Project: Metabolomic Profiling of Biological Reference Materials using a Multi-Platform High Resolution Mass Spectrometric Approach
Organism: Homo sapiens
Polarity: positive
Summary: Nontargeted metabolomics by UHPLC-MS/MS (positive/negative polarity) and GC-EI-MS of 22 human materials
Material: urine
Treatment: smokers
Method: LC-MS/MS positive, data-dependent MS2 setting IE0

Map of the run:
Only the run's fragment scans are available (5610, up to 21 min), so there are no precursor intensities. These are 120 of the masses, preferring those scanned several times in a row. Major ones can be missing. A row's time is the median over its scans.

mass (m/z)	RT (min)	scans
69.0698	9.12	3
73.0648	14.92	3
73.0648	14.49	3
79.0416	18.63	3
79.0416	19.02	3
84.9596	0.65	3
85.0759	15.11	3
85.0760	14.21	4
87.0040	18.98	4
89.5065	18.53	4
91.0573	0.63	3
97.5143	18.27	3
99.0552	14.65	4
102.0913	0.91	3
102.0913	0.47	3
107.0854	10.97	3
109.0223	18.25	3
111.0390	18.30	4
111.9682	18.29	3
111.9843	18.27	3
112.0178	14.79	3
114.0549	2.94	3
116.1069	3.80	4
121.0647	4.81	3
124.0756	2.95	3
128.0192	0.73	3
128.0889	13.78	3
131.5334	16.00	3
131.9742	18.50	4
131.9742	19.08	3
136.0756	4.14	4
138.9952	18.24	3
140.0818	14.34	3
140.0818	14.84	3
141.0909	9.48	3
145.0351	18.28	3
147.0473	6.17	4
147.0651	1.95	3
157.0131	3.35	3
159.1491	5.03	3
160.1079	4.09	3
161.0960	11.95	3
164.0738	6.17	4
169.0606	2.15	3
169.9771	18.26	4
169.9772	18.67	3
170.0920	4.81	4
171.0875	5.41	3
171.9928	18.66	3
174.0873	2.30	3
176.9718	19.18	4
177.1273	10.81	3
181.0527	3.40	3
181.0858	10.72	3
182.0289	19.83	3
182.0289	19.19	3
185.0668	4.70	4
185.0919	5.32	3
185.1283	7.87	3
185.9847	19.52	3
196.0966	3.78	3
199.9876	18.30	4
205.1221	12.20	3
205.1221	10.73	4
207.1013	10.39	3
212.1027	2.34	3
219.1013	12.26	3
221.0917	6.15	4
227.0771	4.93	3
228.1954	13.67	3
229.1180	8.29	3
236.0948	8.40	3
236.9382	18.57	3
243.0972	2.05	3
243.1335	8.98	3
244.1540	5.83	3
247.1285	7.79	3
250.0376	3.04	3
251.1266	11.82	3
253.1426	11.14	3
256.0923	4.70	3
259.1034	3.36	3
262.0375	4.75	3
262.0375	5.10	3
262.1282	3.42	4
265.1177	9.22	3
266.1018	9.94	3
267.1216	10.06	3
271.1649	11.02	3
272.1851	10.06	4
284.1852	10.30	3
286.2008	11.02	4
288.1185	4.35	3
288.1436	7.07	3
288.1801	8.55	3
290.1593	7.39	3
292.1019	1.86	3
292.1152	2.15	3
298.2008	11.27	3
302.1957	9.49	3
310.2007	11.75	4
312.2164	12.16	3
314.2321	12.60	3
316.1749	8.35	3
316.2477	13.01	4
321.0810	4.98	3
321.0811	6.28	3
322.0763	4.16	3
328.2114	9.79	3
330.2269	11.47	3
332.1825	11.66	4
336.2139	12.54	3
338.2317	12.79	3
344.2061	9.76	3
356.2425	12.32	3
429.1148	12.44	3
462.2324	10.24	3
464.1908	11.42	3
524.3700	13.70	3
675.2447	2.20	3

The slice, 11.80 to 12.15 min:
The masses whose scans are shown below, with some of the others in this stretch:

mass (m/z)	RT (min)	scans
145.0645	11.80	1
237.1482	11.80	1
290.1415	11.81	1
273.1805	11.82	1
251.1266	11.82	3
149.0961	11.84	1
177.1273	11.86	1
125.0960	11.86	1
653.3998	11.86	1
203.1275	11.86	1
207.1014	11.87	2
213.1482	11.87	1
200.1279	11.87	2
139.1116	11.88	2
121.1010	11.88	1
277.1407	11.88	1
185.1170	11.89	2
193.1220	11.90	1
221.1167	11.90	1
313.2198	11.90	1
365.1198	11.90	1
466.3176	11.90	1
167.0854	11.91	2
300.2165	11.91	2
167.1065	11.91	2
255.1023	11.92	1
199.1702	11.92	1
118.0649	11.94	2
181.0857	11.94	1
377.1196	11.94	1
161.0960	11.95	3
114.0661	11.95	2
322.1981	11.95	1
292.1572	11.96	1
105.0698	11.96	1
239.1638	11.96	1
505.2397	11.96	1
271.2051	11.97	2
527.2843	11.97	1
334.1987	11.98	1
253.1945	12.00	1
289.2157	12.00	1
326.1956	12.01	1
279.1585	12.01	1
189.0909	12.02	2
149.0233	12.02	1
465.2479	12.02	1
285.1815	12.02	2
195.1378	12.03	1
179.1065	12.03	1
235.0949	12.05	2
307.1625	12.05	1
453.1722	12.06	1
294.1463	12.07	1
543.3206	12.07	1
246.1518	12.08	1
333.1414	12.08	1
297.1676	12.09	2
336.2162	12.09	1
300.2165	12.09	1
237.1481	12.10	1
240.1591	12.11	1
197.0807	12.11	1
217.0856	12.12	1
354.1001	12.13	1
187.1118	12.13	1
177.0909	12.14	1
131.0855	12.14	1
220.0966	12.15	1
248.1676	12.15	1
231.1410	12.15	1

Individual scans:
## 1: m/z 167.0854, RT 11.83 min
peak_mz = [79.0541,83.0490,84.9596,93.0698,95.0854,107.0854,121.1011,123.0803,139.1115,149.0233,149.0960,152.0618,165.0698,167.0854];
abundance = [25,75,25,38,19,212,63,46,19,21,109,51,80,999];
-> Best ion formula, uncertain: C13H11+.

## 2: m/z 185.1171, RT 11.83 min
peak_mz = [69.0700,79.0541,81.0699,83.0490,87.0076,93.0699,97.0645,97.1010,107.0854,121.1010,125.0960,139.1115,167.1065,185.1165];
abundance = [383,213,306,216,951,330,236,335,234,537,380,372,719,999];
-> Ion C10H17O3+, likely [M+H]+ of C10H16O3; structure open. Confidence 0.84.
Peak assignments: 69.0700 C5H9+; 79.0541 C6H7+; 81.0699 C6H9+; 83.0490 C5H7O+; 87.0076 C3H3O3+ loss of C7H14; 93.0699 C7H9+ loss of C3H8O3; 97.0645 C6H9O+ loss of C4H8O2; 97.1010 C7H13+ loss of C3H4O3; 107.0854 C8H11+ loss of C2H6O3; 121.1010 C9H13+ loss of CH2O2 + H2O; 125.0960 C8H13O+ loss of C2H4O2; 139.1115 C9H15O+ loss of CH2O2; 167.1065 C10H15O2+ loss of H2O; 185.1165 precursor
Ranked candidates for C10H16O3 [M+H]+: CCCCCC1CC(O)=CC(=O)O1 (in silico) 0.12; 2-hexyl-3-hydroxy-2H-furan-5-one, CCCCCCC1OC(=O)C=C1O 0.05; 3-hydroxy-2-pentyl-2,3-dihydropyran-6-one, CCCCCC1OC(=O)C=CC1O 0.03; other 0.80

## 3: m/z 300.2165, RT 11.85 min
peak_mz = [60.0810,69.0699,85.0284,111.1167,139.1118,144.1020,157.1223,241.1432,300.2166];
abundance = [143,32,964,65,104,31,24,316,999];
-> Level 3: CAR 9:1 | C16H29NO4 | [M+H]+.
Peak assignments: 60.0810 C3H10N+; 85.0284 C4H5O2+; 111.1167 C8H15+; 139.1118 C9H15O+; 241.1432 C13H21O4+ loss of C3H9N; 300.2166 precursor

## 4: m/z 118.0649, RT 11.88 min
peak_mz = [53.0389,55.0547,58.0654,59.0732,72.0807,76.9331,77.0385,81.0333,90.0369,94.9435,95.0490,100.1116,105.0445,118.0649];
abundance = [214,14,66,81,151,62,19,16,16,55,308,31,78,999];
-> Ion formula C8H8N+; adduct and structure open.

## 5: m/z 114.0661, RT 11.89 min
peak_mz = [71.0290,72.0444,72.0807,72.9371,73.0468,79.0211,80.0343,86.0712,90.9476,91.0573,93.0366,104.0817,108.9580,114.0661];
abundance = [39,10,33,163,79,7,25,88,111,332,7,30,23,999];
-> Best ion formula, uncertain: C4H8N3O+. This spectrum alone may not be enough to confirm it.

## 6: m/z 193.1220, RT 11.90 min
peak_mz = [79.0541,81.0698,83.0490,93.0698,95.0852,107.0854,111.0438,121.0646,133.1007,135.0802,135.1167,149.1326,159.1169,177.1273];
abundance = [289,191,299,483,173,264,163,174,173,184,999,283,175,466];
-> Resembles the [M+H-H2O]+ spectrum of Dihydrojasmonic Acid (CCCCCC1C(=O)CCC1CC(=O)O, m/z 195.1380); the precursor differs by -H2. That gives C12H17O2+. The scaffold is a hypothesis.
Peak assignments: 79.0541 C6H7+; 81.0698 C6H9+; 83.0490 C5H7O+; 93.0698 C7H9+; 95.0852 C7H11+ loss of C5H6O2; 107.0854 C8H11+ loss of C4H6O2; 121.0646 C8H9O+ loss of C4H8O; 133.1007 C10H13+ loss of C2H4O2; 135.0802 C9H11O+ loss of C3H6O; 135.1167 C10H15+ loss of C2H2O2; 149.1326 C11H17+ loss of CO2

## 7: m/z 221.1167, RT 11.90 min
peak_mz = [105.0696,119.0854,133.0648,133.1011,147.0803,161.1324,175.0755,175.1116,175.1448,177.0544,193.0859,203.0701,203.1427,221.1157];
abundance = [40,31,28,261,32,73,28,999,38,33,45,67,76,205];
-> Ion C13H17O3+, likely [M+H]+ of C13H16O3; structure open. Confidence 0.88.
Peak assignments: 133.1011 C10H13+ loss of C3H4O3; 175.1116 C12H15O+ loss of CH2O2; 193.0859 C11H13O3+ loss of C2H4; 221.1157 precursor

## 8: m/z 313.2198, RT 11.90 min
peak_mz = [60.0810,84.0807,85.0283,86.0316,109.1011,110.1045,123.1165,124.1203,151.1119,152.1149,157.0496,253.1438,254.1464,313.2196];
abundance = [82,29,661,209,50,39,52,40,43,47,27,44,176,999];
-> Mass differences fit C3H9N to 254.1464. Fragments with one fitting formula: 151.1119 C10H15O+, 123.1165 C9H15+, 109.1011 C8H13+, 85.0283 C4H5O2+, 60.0810 C3H10N+. Formula: undetermined. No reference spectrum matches.

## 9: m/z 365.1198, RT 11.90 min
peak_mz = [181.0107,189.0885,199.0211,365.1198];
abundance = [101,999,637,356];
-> Ion C16H22NaO8+, likely [M+Na]+ of C16H22O8; structure open. Confidence 0.99.
Peak assignments: 181.0107 C6H6NaO5+; 189.0885 C10H14NaO2+; 199.0211 C6H8NaO6+; 365.1198 precursor

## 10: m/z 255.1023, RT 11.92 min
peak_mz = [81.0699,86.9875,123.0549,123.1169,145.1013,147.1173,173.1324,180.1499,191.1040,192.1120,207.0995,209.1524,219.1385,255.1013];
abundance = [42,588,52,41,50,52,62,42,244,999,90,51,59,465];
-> Fragments with one fitting formula: 145.1013 C11H13+. Ranked ion formulas (unconfirmed): C11H20NaO3S+, score 0.16. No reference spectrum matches.

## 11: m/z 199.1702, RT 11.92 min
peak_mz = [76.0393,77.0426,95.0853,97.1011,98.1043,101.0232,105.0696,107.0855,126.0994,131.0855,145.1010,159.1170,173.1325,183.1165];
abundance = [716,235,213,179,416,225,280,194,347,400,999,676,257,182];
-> Fragments with one fitting formula: 97.1011 C7H13+, 95.0853 C7H11+. Formula: undetermined. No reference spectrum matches.

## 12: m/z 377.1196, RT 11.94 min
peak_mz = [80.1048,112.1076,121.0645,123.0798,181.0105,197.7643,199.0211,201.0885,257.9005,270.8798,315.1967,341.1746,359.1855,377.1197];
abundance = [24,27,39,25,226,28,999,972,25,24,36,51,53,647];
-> Ion formula C17H22NaO8+; adduct and structure open. Confidence 0.98. Class: Organooxygen compounds.
Peak assignments: 181.0105 C6H6NaO5+; 199.0211 C6H8NaO6+; 201.0885 C11H14NaO2+; 377.1197 precursor

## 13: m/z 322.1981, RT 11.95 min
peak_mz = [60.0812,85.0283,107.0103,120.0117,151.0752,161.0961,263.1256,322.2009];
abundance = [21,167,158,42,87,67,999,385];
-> Appears at about the same time as scan 3, and together they fit one molecule, C16H29NO4, as [M+H]+ there and [M+Na]+ here. That would make the ion C16H29NNaO4+.
Peak assignments: 85.0283 C4H5O2+; 107.0103 C4H4NaO2+; 151.0752 C9H11O2+; 161.0961 C11H13O+; 263.1256 C13H20NaO4+ loss of C3H9N; 322.2009 precursor

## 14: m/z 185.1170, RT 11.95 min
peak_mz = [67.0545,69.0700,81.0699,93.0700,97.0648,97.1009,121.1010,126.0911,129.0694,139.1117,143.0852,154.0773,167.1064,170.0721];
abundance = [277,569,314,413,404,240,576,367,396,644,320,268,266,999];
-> Ion formula C10H17O3+; adduct and structure open. Confidence 0.99.
Peak assignments: 67.0545 C5H7+; 69.0700 C5H9+; 81.0699 C6H9+; 93.0700 C7H9+ loss of C3H8O3; 97.0648 C6H9O+ loss of C4H8O2; 97.1009 C7H13+ loss of C3H4O3; 121.1010 C9H13+ loss of CH2O2 + H2O; 139.1117 C9H15O+ loss of CH2O2; 167.1064 C10H15O2+ loss of H2O

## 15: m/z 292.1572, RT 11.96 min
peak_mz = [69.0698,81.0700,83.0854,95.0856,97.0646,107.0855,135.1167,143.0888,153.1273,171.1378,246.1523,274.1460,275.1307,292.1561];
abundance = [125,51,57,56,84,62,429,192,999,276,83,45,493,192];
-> Ion formula C13H26NO4S+; adduct and structure open. Confidence 0.99. Class: Carboxylic acids and derivatives.
Peak assignments: 69.0698 C5H9+; 81.0700 C6H9+; 83.0854 C6H11+; 95.0856 C7H11+; 97.0646 C6H9O+; 107.0855 C8H11+; 135.1167 C10H15+; 143.0888 C8H15S+; 153.1273 C10H17O+; 171.1378 C10H19O2+; 246.1523 C12H24NO2S+ loss of CH2O2; 275.1307 C13H23O4S+ loss of NH3; 292.1561 precursor

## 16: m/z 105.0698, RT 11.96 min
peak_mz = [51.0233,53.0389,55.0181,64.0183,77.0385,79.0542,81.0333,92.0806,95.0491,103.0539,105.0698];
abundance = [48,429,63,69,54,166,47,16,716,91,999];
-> Ion formula C8H9+; adduct and structure open.

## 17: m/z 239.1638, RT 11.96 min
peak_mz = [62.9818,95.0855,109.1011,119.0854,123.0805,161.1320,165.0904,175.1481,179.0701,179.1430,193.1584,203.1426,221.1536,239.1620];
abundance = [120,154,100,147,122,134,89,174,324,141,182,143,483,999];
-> Mass differences fit H2O to 221.1536, 2 H2O to 203.1426, CH2O2 to 193.1584, CH2O2 + H2O to 175.1481. Fragments with one fitting formula: 161.1320 C12H17+, 123.0805 C8H11O+, 119.0854 C9H11+, 109.1011 C8H13+, 95.0855 C7H11+. Formula: undetermined. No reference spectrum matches.

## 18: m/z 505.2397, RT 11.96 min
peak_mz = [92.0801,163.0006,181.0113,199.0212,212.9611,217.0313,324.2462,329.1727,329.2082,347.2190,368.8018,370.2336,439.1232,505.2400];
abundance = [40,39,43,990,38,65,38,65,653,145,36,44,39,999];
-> Ion C25H38NaO9+, likely [M+Na]+ of C25H38O9; structure open. Confidence 0.93.
Peak assignments: 181.0113 C6H6NaO5+; 199.0212 C6H8NaO6+; 217.0313 C6H10NaO7+; 329.1727 C18H26NaO4+; 329.2082 C19H30NaO3+; 347.2190 C19H32NaO4+; 505.2400 precursor
Ranked candidates for C25H38O9 [M+Na]+: 11-beta-hydroxyandrosterone-3-glucuronide, CC12CC(O)C3C(CCC4CC(OC5OC(C(=O)O)C(O)C(O)C5O)CCC43C)C1CCC2=O 0.16; other 0.84

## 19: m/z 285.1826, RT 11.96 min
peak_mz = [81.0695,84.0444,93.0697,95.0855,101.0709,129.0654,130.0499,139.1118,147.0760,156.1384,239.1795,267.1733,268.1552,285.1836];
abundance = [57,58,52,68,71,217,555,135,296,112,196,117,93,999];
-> Mass differences fit NH3 to 268.1552, H2O to 267.1733. Fragments with one fitting formula: 156.1384 C9H18NO+, 139.1118 C9H15O+, 130.0499 C5H8NO3+, 101.0709 C4H9N2O+, 95.0855 C7H11+, 93.0697 C7H9+, 84.0444 C4H6NO+, 81.0695 C6H9+. Formula: undetermined. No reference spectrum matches.

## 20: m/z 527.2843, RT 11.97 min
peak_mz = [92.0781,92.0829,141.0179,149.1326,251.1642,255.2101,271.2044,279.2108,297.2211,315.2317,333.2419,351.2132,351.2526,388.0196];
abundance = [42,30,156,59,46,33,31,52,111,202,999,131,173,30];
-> Ion C27H43O10+, likely [M+H]+ of C27H42O10; structure open. Confidence 0.93. Class: Steroids and steroid derivatives.
Peak assignments: 141.0179 C6H5O4+; 149.1326 C11H17+; 251.1642 C15H23O3+; 279.2108 C21H27+; 297.2211 C21H29O+; 315.2317 C21H31O2+; 333.2419 C21H33O3+; 351.2526 C21H35O4+
Ranked candidates for C27H42O10 [M+H]+: CC12CC(=O)C3C(CCC4CC(OC5OC(C(=O)O)C(O)C(O)C5O)CCC43C)C1CCC2C(O)CO 0.15; CC12CCC(OC3OC(C(=O)O)C(O)C(O)C3O)CC1CCC1C2CCC2(C)C1CCC2(O)C(=O)CO 0.07; other 0.78

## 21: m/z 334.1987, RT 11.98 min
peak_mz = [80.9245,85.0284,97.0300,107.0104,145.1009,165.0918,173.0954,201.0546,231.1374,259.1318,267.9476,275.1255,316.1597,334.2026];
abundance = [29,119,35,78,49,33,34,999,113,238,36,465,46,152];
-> Ion formula C17H29NNaO4+; adduct and structure open. Another ion of the same compound would help confirm this.

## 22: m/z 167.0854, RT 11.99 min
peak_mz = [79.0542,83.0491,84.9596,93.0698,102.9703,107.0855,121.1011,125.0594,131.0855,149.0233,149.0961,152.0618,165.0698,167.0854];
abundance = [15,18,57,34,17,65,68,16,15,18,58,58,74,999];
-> Best ion formula, uncertain: C13H11+.

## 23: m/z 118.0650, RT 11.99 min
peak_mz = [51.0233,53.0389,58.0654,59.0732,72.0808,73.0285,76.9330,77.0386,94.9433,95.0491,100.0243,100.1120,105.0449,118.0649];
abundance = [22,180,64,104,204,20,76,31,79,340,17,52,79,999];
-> Ion formula C8H8N+; adduct and structure open.

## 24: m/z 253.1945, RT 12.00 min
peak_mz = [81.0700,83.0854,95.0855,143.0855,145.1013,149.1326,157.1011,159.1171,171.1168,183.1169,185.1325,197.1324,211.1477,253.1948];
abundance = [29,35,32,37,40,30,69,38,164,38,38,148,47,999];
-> Ion formula C19H25+; adduct and structure open. Confidence 1.00.
Peak assignments: 81.0700 C6H9+; 83.0854 C6H11+; 95.0855 C7H11+; 143.0855 C11H11+; 145.1013 C11H13+; 149.1326 C11H17+; 157.1011 C12H13+ loss of C7H12; 159.1171 C12H15+ loss of C7H10; 171.1168 C13H15+ loss of C6H10; 183.1169 C14H15+ loss of C5H10; 185.1325 C14H17+ loss of C5H8; 197.1324 C15H17+ loss of C4H8; 211.1477 C16H19+ loss of C3H6; 253.1948 precursor

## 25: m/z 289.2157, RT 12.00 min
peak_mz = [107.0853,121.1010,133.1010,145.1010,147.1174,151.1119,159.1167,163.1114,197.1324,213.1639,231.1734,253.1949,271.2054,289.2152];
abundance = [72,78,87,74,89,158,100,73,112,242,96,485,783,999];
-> Ion C19H29O2+, likely [M+H]+ of C19H28O2; structure open. Confidence 0.94.
Peak assignments: 107.0853 C8H11+; 121.1010 C9H13+; 133.1010 C10H13+; 145.1010 C11H13+; 147.1174 C11H15+; 151.1119 C10H15O+; 159.1167 C12H15+; 163.1114 C11H15O+; 213.1639 C16H21+ loss of C3H8O2; 231.1734 C16H23O+ loss of C3H6O; 253.1949 C19H25+ loss of 2 H2O; 271.2054 C19H27O+ loss of H2O; 289.2152 precursor
Ranked candidates for C19H28O2 [M+H]+: Dehydroepiandrosterone, CC12CCC3C(CC=C4CC(O)CCC43C)C1CCC2=O 0.13; other 0.87

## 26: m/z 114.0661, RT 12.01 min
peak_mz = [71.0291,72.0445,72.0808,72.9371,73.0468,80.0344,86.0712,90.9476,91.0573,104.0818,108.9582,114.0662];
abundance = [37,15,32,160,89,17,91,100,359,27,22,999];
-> Best ion formula, uncertain: C4H8N3O+. This spectrum alone may not be enough to confirm it.

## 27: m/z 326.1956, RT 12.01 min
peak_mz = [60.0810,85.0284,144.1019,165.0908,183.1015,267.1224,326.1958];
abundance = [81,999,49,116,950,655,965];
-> acylcarnitine; CAR 10:3;O; C17H27NO5; [M+H]+.
Peak assignments: 60.0810 C3H10N+; 85.0284 C4H5O2+; 144.1019 C7H14NO2+; 165.0908 C10H13O2+; 183.1015 C10H15O3+; 267.1224 C14H19O5+ loss of C3H9N; 326.1958 precursor

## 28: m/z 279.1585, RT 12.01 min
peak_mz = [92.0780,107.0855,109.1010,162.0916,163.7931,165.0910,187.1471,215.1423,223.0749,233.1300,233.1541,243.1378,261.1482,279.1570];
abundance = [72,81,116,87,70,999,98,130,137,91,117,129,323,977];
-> Mass differences fit H2O to 261.1482, 2 H2O to 243.1378, CH2O2 to 233.1541, CH2O2 + H2O to 215.1423. Ranked ion formulas (unconfirmed): C16H23O4+, score 0.91. If right, neutral C16H22O4, [M+H]+. If C16H23O4+: assigned product ions: 261.1482 C16H21O3+, 243.1378 C16H19O2+, 233.1541 C15H21O2+, 215.1423 C15H19O+, 187.1471 C14H19+, 165.0910 C10H13O2+, 109.1010 C8H13+, 107.0855 C8H11+. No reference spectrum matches.

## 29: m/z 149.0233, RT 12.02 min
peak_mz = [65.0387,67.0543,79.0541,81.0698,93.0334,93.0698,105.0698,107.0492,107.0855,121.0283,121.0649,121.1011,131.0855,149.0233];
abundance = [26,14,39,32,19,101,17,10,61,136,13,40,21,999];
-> Ion formula C8H5O3+; adduct and structure open.

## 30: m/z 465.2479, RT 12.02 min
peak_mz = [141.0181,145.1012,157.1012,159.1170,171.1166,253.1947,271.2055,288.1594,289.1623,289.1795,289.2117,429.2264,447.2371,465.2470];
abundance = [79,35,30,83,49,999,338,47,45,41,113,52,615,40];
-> Best ion formula, uncertain: C25H37O8+. Confidence 0.58.
Peak assignments: 141.0181 C6H5O4+; 159.1170 C12H15+; 171.1166 C13H15+; 253.1947 C19H25+; 271.2055 C19H27O+; 289.1795 C18H25O3+; 429.2264 C25H33O6+ loss of 2 H2O; 447.2371 C25H35O7+ loss of H2O; 465.2470 precursor

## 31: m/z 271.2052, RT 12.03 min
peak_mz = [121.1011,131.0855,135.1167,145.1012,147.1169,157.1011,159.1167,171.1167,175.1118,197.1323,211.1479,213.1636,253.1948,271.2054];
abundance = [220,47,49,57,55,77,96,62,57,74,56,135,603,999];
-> Comes out with scan 25, and the two masses fit one molecule, C19H28O2, as [M+H]+ there and [M+H-H2O]+ here. That would make the ion C19H27O+.
Peak assignments: 121.1011 C9H13+; 131.0855 C10H11+; 135.1167 C10H15+; 145.1012 C11H13+; 147.1169 C11H15+; 157.1011 C12H13+; 159.1167 C12H15+; 171.1167 C13H15+; 175.1118 C12H15O+ loss of C7H12; 197.1323 C15H17+ loss of C4H10O; 211.1479 C16H19+ loss of C3H8O; 213.1636 C16H21+ loss of C3H6O; 253.1948 C19H25+ loss of H2O; 271.2054 precursor

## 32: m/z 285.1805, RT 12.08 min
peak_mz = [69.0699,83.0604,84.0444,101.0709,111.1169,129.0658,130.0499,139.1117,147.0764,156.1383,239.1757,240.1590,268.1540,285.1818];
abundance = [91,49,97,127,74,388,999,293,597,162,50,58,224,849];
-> Ion formula C14H25N2O4+; adduct and structure open. Confidence 1.00.
Peak assignments: 69.0699 C5H9+; 83.0604 C4H7N2+; 84.0444 C4H6NO+; 101.0709 C4H9N2O+; 111.1169 C8H15+; 129.0658 C5H9N2O2+; 130.0499 C5H8NO3+; 139.1117 C9H15O+; 147.0764 C5H11N2O3+; 156.1383 C9H18NO+; 239.1757 C13H23N2O2+ loss of CH2O2; 240.1590 C13H22NO3+ loss of CH3NO; 268.1540 C14H22NO4+ loss of NH3; 285.1818 precursor

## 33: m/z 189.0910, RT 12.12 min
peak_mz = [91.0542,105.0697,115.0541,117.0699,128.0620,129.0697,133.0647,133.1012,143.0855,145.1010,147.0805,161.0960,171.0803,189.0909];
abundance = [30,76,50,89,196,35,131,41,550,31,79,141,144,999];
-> Ion formula C12H13O2+; adduct and structure open. Confidence 1.00.
Peak assignments: 91.0542 C7H7+ loss of C5H6O2; 105.0697 C8H9+ loss of C4H4O2; 115.0541 C9H7+ loss of C3H6O2; 117.0699 C9H9+ loss of C3H4O2; 128.0620 C10H8+•; 129.0697 C10H9+ loss of C2H4O2; 133.0647 C9H9O+ loss of C3H4O; 133.1012 C10H13+ loss of C2O2; 143.0855 C11H11+ loss of CH2O2; 145.1010 C11H13+ loss of CO2; 147.0805 C10H11O+ loss of C2H2O; 161.0960 C11H13O+ loss of CO; 171.0803 C12H11O+ loss of H2O; 189.0909 precursor

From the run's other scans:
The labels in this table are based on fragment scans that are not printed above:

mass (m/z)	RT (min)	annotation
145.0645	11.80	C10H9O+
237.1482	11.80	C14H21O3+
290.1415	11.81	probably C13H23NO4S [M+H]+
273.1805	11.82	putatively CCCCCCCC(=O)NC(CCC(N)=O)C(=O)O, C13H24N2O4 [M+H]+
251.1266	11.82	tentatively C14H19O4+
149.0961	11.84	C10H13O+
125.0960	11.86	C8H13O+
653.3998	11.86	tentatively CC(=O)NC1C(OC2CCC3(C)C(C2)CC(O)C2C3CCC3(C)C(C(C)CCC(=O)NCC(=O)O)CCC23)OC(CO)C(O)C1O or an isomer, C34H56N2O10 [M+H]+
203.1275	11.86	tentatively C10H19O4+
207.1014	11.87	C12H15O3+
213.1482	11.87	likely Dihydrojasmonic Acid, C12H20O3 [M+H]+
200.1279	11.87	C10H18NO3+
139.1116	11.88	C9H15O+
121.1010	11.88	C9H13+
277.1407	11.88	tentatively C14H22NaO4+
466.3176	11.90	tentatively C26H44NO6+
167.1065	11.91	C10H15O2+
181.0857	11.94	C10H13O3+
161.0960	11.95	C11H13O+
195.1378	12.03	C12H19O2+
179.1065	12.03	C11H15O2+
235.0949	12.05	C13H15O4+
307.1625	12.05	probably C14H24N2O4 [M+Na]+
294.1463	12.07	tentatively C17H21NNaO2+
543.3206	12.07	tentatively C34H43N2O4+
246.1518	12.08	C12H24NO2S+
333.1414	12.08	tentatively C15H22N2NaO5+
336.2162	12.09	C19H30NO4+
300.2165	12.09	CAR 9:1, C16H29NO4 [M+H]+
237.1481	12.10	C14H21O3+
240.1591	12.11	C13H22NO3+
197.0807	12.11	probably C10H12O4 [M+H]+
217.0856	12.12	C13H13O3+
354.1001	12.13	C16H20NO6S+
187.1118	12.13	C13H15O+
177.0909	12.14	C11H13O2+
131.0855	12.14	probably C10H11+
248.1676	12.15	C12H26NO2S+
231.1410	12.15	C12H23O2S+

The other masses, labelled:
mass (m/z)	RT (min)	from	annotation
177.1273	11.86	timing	probably [M+H-2H2O]+ of the molecule that gives 213.1482 (likely Dihydrojasmonic Acid)
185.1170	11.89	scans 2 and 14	probably C10H16O3 [M+H]+
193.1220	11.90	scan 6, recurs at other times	C12H17O2+ (perhaps background, or a peak's tail)
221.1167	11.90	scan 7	probably C13H16O3 [M+H]+
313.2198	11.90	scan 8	unlabelled
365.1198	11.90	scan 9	probably C16H22O8 [M+Na]+
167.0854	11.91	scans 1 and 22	tentatively C13H11+
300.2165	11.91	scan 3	CAR 9:1, C16H29NO4 [M+H]+
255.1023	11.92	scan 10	unlabelled
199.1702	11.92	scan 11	unlabelled
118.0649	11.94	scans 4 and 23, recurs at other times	probably C8H8N+ (perhaps background, or a peak's tail)
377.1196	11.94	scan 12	C17H22NaO8+
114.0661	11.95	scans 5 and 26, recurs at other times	tentatively C4H8N3O+ (perhaps background, or a peak's tail)
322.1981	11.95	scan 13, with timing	probably [M+Na]+ of the molecule that gives 300.2165 (CAR 9:1)
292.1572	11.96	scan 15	C13H26NO4S+
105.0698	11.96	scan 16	probably C8H9+
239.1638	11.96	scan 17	unlabelled
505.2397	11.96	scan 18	probably C25H38O9 [M+Na]+
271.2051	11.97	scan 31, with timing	probably [M+H-H2O]+ of the molecule that gives 289.2157 (C19H28O2)
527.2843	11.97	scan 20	probably C27H42O10 [M+H]+
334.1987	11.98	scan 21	probably C17H29NNaO4+
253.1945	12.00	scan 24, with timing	probably [M+H-2H2O]+ of the molecule that gives 289.2157 (C19H28O2)
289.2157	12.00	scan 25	probably C19H28O2 [M+H]+
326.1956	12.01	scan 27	CAR 10:3;O, C17H27NO5 [M+H]+
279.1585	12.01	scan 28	unlabelled
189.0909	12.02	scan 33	C12H13O2+
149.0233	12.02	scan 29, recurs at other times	probably C8H5O3+ (perhaps background, or a peak's tail)
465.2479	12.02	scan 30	tentatively C25H37O8+
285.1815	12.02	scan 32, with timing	probably [M+H]+ of the molecule that gives 307.1625 (C14H24N2O4)
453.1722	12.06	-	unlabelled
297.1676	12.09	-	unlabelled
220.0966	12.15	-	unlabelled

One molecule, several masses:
- At 11.87 min, 2 masses probably come from one molecule, likely Dihydrojasmonic Acid (C12H20O3): 213.1482 [M+H]+ and 177.1273 [M+H-2H2O]+.
- At 11.91 min, 2 masses probably come from one molecule, CAR 9:1 (C16H29NO4): 300.2165 [M+H]+ and 322.1981 [M+Na]+.
- At 12.00 min, 3 masses probably come from one molecule, C19H28O2: 289.2157 [M+H]+, 271.2051 [M+H-H2O]+ and 253.1945 [M+H-2H2O]+.
- At 12.05 min, 2 masses probably come from one molecule, C14H24N2O4: 307.1625 [M+Na]+ and 285.1815 [M+H]+.